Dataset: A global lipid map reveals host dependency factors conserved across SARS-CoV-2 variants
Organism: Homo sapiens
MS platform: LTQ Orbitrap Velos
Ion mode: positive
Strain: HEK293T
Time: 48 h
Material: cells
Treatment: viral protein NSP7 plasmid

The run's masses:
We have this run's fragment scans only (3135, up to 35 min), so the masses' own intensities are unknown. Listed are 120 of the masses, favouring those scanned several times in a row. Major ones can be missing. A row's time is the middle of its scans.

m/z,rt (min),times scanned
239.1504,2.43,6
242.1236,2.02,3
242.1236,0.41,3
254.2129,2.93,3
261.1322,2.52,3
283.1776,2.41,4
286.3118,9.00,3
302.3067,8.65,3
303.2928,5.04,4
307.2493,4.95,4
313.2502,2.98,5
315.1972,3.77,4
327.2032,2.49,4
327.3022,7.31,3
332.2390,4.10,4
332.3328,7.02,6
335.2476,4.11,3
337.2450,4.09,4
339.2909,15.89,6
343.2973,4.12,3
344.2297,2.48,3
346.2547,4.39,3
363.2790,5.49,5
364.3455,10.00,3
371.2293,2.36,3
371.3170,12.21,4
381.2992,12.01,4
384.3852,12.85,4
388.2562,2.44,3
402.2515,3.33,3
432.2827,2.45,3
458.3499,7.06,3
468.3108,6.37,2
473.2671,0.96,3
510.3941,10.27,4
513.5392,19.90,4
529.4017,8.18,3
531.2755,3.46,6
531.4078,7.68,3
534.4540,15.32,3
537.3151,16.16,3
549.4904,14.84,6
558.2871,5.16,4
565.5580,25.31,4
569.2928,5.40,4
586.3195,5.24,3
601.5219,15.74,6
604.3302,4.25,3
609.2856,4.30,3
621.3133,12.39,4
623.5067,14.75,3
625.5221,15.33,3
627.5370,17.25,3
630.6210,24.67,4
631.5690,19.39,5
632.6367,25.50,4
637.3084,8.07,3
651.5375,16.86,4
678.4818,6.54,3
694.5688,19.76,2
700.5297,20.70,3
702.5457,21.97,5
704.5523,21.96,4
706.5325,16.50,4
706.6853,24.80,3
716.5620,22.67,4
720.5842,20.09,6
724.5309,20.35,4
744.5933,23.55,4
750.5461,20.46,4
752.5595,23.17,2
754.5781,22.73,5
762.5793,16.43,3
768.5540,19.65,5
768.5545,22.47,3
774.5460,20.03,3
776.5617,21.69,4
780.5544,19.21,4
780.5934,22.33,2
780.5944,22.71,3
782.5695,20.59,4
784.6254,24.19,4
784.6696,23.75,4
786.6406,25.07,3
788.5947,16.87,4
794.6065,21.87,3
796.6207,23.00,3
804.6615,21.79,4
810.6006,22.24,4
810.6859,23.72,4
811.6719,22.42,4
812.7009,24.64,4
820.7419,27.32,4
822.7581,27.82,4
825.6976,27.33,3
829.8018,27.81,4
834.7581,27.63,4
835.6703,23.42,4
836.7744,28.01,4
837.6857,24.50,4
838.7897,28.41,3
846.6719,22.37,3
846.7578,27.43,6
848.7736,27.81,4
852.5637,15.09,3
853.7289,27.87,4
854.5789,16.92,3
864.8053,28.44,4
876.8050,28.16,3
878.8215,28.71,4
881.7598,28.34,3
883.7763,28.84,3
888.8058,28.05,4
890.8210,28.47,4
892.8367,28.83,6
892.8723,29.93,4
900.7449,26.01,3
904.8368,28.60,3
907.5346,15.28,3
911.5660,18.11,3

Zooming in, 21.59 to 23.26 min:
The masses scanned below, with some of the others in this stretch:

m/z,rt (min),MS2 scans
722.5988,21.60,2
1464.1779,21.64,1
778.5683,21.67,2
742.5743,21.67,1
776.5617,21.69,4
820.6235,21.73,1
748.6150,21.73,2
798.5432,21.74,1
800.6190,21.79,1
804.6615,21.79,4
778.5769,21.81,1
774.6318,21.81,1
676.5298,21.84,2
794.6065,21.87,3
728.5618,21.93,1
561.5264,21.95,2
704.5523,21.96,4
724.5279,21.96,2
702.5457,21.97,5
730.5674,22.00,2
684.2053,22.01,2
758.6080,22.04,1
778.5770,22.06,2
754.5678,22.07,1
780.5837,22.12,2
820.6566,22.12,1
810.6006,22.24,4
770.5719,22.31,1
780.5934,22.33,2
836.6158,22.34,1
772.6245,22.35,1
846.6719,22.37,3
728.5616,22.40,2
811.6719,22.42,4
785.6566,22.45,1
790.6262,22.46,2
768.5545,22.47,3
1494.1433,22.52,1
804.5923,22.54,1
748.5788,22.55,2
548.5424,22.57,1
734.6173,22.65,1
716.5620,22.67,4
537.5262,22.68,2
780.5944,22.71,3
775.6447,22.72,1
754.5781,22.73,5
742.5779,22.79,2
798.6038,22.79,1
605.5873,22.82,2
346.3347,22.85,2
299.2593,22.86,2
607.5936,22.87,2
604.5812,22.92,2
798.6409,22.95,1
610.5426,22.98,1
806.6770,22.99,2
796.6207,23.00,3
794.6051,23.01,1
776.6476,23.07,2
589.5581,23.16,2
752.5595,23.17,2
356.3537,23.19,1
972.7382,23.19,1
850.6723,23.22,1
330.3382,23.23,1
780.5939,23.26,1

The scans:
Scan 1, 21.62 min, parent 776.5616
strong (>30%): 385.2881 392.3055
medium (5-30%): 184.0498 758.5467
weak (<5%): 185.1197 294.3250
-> Ion formula probably C45H79NO7P+.

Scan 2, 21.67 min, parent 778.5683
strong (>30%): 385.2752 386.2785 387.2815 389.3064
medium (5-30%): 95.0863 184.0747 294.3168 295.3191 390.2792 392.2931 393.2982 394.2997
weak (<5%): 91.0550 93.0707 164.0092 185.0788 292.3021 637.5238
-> Ion formula probably C45H79NO7P+. What was isolated is the M+2 isotope of that ion.

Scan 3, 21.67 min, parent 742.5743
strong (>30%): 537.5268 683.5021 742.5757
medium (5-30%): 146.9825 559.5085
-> Likely formula C40H82NO7P ([M+Na]+, ion C40H82NNaO7P+).
Assigned peaks:
- m/z 742.5757 C40H82NNaO7P+ (precursor)
- m/z 683.5021 C37H73NaO7P+
- m/z 559.5085 C35H68NaO3+
- m/z 537.5268 C35H69O3+
- m/z 146.9825 C2H5NaO4P+

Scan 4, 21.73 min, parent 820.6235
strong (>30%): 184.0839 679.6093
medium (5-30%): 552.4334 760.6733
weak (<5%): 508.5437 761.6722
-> Ion formula probably C48H87NO7P+. Some main peaks are unassigned, so the spectrum may be mixed.

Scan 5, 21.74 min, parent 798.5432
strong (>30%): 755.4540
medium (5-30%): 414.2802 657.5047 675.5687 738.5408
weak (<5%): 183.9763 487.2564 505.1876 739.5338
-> Ion formula C45H78NNaO7P+; adduct and structure open. This scan alone may not settle the call. Some main peaks are unassigned, so the spectrum may be mixed.

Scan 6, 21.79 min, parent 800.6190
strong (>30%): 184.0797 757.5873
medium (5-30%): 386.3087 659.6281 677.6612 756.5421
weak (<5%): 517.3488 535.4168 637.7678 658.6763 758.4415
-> Ion formula probably C45H87NO8P+. This scan alone may not settle the call. Some main peaks are unassigned, so the spectrum may be mixed.

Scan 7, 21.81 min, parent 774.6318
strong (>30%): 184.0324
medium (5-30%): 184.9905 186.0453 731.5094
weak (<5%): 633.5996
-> Ion formula probably C44H87NO7P+. What was isolated is the M+2 isotope of that ion.

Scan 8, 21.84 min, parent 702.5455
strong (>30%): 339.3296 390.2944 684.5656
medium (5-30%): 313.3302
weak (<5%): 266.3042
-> Ion formula C39H77NO7P+; adduct and structure open. This scan alone may not settle the call. Some main peaks are unassigned, so the spectrum may be mixed.

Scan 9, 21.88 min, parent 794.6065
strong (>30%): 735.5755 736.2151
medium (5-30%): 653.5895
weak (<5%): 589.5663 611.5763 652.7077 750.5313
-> Ion formula C44H86NNaO7P+; adduct and structure open. This scan alone may not settle the call.

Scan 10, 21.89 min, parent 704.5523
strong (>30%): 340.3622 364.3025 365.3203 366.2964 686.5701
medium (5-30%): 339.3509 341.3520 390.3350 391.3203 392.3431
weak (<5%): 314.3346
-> Ion formula probably C39H77NO7P+. What was isolated is the M+2 isotope of that ion.

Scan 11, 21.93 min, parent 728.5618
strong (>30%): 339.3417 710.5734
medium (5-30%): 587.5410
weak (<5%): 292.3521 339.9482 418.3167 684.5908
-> Ion formula probably C41H79NO7P+. This scan alone may not settle the call. Some main peaks are unassigned, so the spectrum may be mixed.

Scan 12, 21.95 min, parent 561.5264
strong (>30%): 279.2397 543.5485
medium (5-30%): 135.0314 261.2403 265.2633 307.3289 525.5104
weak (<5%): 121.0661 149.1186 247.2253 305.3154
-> Ion formula probably C37H69O3+. This scan alone may not settle the call. Some main peaks are unassigned, so the spectrum may be mixed.

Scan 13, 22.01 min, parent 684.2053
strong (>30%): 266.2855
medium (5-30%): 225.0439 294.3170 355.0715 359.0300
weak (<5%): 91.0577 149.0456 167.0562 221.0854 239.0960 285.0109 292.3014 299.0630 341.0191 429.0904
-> Likely siloxane background ion.

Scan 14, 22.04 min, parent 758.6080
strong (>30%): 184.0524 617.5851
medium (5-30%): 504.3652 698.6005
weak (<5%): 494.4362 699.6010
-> Ion formula probably C43H85NO7P+.

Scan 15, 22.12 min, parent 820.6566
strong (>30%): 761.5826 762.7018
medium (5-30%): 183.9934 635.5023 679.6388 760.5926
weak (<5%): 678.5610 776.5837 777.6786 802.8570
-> Precursor loses C3H9N to 761.5826, C2H8NO4P to 679.6388. Formula: undetermined. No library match.

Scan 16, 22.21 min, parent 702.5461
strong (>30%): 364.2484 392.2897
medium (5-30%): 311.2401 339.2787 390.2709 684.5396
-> Ion formula probably C39H77NO7P+. This scan alone may not settle the call.

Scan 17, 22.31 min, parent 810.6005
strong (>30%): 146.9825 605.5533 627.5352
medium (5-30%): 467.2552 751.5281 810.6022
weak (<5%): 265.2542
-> Ion formula probably C44H86NNaO8P+. This scan alone may not settle the call.
Assigned peaks:
- m/z 810.6022 C44H86NNaO8P+ (precursor)
- m/z 751.5281 C41H77NaO8P+
- m/z 627.5352 C39H72NaO4+
- m/z 467.2552 C23H41NaO6P+
- m/z 146.9825 C2H5NaO4P+

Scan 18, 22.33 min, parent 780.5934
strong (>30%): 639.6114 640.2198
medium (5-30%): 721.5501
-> Ion formula probably C45H83NO7P+.

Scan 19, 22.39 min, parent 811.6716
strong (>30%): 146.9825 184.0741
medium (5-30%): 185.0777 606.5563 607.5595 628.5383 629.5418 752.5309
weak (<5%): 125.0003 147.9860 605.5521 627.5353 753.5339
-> Lipid SM 42:3;O2 (C47H91N2O6P, [M+H]+); chains and positions are not fixed.
Assigned peaks:
- m/z 184.0741 C5H15NO4P+

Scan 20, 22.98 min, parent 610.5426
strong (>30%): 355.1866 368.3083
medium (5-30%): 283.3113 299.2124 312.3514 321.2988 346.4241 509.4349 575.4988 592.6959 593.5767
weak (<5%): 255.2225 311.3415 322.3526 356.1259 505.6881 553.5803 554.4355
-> Ion formula C37H72NO5+; adduct and structure open. This scan alone may not settle the call.

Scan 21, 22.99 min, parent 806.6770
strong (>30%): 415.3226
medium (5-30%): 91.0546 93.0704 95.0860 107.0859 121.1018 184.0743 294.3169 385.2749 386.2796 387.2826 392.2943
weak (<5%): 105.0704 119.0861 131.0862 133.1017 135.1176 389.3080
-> By mass alone: 121.1018 C9H13+, 107.0859 C8H11+, 95.0860 C7H11+, 93.0704 C7H9+, 91.0546 C7H7+. Formula: undetermined. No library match.

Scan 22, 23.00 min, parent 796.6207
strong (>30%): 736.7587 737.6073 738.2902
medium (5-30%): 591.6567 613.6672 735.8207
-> Ion formula probably C44H88NNaO7P+. This scan alone may not settle the call. Some main peaks are unassigned, so the spectrum may be mixed.

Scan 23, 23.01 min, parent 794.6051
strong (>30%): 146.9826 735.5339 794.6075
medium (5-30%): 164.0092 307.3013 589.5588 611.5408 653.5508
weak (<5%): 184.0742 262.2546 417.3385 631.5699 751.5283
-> Tentatively the lipid PC O-36:2 (C44H86NO7P, [M+Na]+).
Assigned peaks:
- m/z 794.6075 C44H86NNaO7P+ (precursor)
- m/z 735.5339 C41H77NaO7P+
- m/z 589.5588 C39H73O3+
- m/z 307.3013 C21H39O+
- m/z 164.0092 C2H8NNaO4P+
- m/z 146.9826 C2H5NaO4P+

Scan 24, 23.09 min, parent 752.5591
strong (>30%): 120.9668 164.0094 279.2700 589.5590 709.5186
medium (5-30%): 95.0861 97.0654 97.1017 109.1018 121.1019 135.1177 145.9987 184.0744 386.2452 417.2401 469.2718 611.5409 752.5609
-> Ion formula probably C41H80NNaO7P+. Class: Glycerophospholipids. This scan alone may not settle the call.
Assigned peaks:
- m/z 752.5609 C41H80NNaO7P+ (precursor)
- m/z 709.5186 C39H75NaO7P+
- m/z 611.5409 C39H72NaO3+
- m/z 589.5590 C39H73O3+
- m/z 469.2718 C23H43NaO6P+
- m/z 417.2401 C19H39NaO6P+
- m/z 386.2452 C18H38NNaO4P+
- m/z 279.2700 C19H35O+
- m/z 164.0094 C2H8NNaO4P+
- m/z 145.9987 C2H6NNaO3P+
- m/z 135.1177 C10H15+
- m/z 121.1019 C9H13+
- m/z 109.1018 C8H13+
- m/z 97.1017 C7H13+
- m/z 97.0654 C6H9O+
- m/z 95.0861 C7H11+

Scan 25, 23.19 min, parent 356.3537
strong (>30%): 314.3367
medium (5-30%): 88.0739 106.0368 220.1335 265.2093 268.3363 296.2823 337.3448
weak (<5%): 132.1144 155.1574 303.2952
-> Ion formula C22H46NO2+; adduct and structure open. Some main peaks are unassigned, so the spectrum may be mixed.

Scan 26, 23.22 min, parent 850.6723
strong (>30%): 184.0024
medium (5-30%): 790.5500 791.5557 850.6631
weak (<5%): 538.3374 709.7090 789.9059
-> Tentatively the lipid PC 42:3 (C50H94NO8P, [M+H-H2O]+).
Assigned peaks:
- m/z 850.6631 C50H93NO7P+ (precursor)
- m/z 184.0024 C3H7NO6P+

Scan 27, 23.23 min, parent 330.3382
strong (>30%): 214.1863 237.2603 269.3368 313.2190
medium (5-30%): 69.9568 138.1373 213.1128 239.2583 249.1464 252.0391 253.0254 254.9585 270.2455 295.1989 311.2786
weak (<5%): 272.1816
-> Ion formula probably C20H44NO2+. Some main peaks are unassigned, so the spectrum may be mixed.

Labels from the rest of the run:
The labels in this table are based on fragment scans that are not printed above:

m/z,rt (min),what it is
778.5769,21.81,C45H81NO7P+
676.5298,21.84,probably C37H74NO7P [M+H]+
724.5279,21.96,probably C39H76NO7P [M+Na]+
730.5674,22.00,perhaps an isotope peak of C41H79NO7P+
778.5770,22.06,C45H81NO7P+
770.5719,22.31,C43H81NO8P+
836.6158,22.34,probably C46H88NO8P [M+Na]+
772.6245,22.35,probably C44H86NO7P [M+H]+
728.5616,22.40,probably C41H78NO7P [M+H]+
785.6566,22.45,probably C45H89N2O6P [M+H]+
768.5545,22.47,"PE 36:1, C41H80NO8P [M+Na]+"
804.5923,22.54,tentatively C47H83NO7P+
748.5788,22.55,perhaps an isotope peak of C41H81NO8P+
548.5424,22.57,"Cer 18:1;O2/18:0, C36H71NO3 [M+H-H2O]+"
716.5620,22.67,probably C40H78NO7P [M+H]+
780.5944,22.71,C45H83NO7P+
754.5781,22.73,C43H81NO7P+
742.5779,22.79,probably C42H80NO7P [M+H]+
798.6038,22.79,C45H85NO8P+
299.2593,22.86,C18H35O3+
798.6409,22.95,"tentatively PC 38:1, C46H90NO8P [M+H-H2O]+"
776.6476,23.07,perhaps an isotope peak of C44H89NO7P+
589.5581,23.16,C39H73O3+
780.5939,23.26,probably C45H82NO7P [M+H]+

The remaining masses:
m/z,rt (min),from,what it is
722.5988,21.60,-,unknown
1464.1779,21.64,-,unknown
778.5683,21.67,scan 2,perhaps an isotope peak of C45H79NO7P+
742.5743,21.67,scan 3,probably C40H82NO7P [M+Na]+
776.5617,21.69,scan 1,tentatively C45H79NO7P+
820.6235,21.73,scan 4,tentatively C48H87NO7P+ (the spectrum may be mixed)
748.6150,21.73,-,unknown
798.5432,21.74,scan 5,probably C45H78NNaO7P+ (the spectrum may be mixed)
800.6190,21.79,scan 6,tentatively C45H87NO8P+ (the spectrum may be mixed)
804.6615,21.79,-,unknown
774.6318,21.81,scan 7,perhaps an isotope peak of C44H87NO7P+
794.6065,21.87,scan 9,probably C44H86NNaO7P+
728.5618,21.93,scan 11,tentatively C41H79NO7P+ (the spectrum may be mixed)
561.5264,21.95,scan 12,tentatively C37H69O3+ (the spectrum may be mixed)
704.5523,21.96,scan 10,perhaps an isotope peak of C39H77NO7P+
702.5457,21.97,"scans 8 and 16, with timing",probably [M+H]+ of the molecule that gives 724.5279 (C39H76NO7P)
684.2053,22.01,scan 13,probably a siloxane background ion
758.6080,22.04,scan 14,tentatively C43H85NO7P+
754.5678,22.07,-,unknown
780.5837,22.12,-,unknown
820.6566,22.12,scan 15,unknown
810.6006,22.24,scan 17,tentatively C44H86NNaO8P+
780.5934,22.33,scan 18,tentatively C45H83NO7P+
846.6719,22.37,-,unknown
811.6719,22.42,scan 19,"SM 42:3;O2, C47H91N2O6P [M+H]+"
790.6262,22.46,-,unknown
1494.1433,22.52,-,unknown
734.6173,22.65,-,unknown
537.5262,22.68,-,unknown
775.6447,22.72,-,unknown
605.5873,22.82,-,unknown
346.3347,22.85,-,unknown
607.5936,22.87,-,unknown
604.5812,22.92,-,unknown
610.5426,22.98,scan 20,probably C37H72NO5+
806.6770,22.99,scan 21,unknown
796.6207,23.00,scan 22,tentatively C44H88NNaO7P+ (the spectrum may be mixed)
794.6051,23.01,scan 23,"tentatively PC O-36:2, C44H86NO7P [M+Na]+"
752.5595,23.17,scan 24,tentatively C41H80NNaO7P+
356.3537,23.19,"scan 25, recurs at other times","probably C22H46NO2+ (the spectrum may be mixed) (perhaps background, or a peak's tail)"
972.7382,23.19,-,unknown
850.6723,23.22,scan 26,"tentatively PC 42:3, C50H94NO8P [M+H-H2O]+"
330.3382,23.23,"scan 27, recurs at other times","tentatively C20H44NO2+ (the spectrum may be mixed) (perhaps background, or a peak's tail)"

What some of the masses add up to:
- At 21.96 min, 2 masses probably come from one molecule, C39H76NO7P: 724.5279 [M+Na]+ and 702.5457 [M+H]+.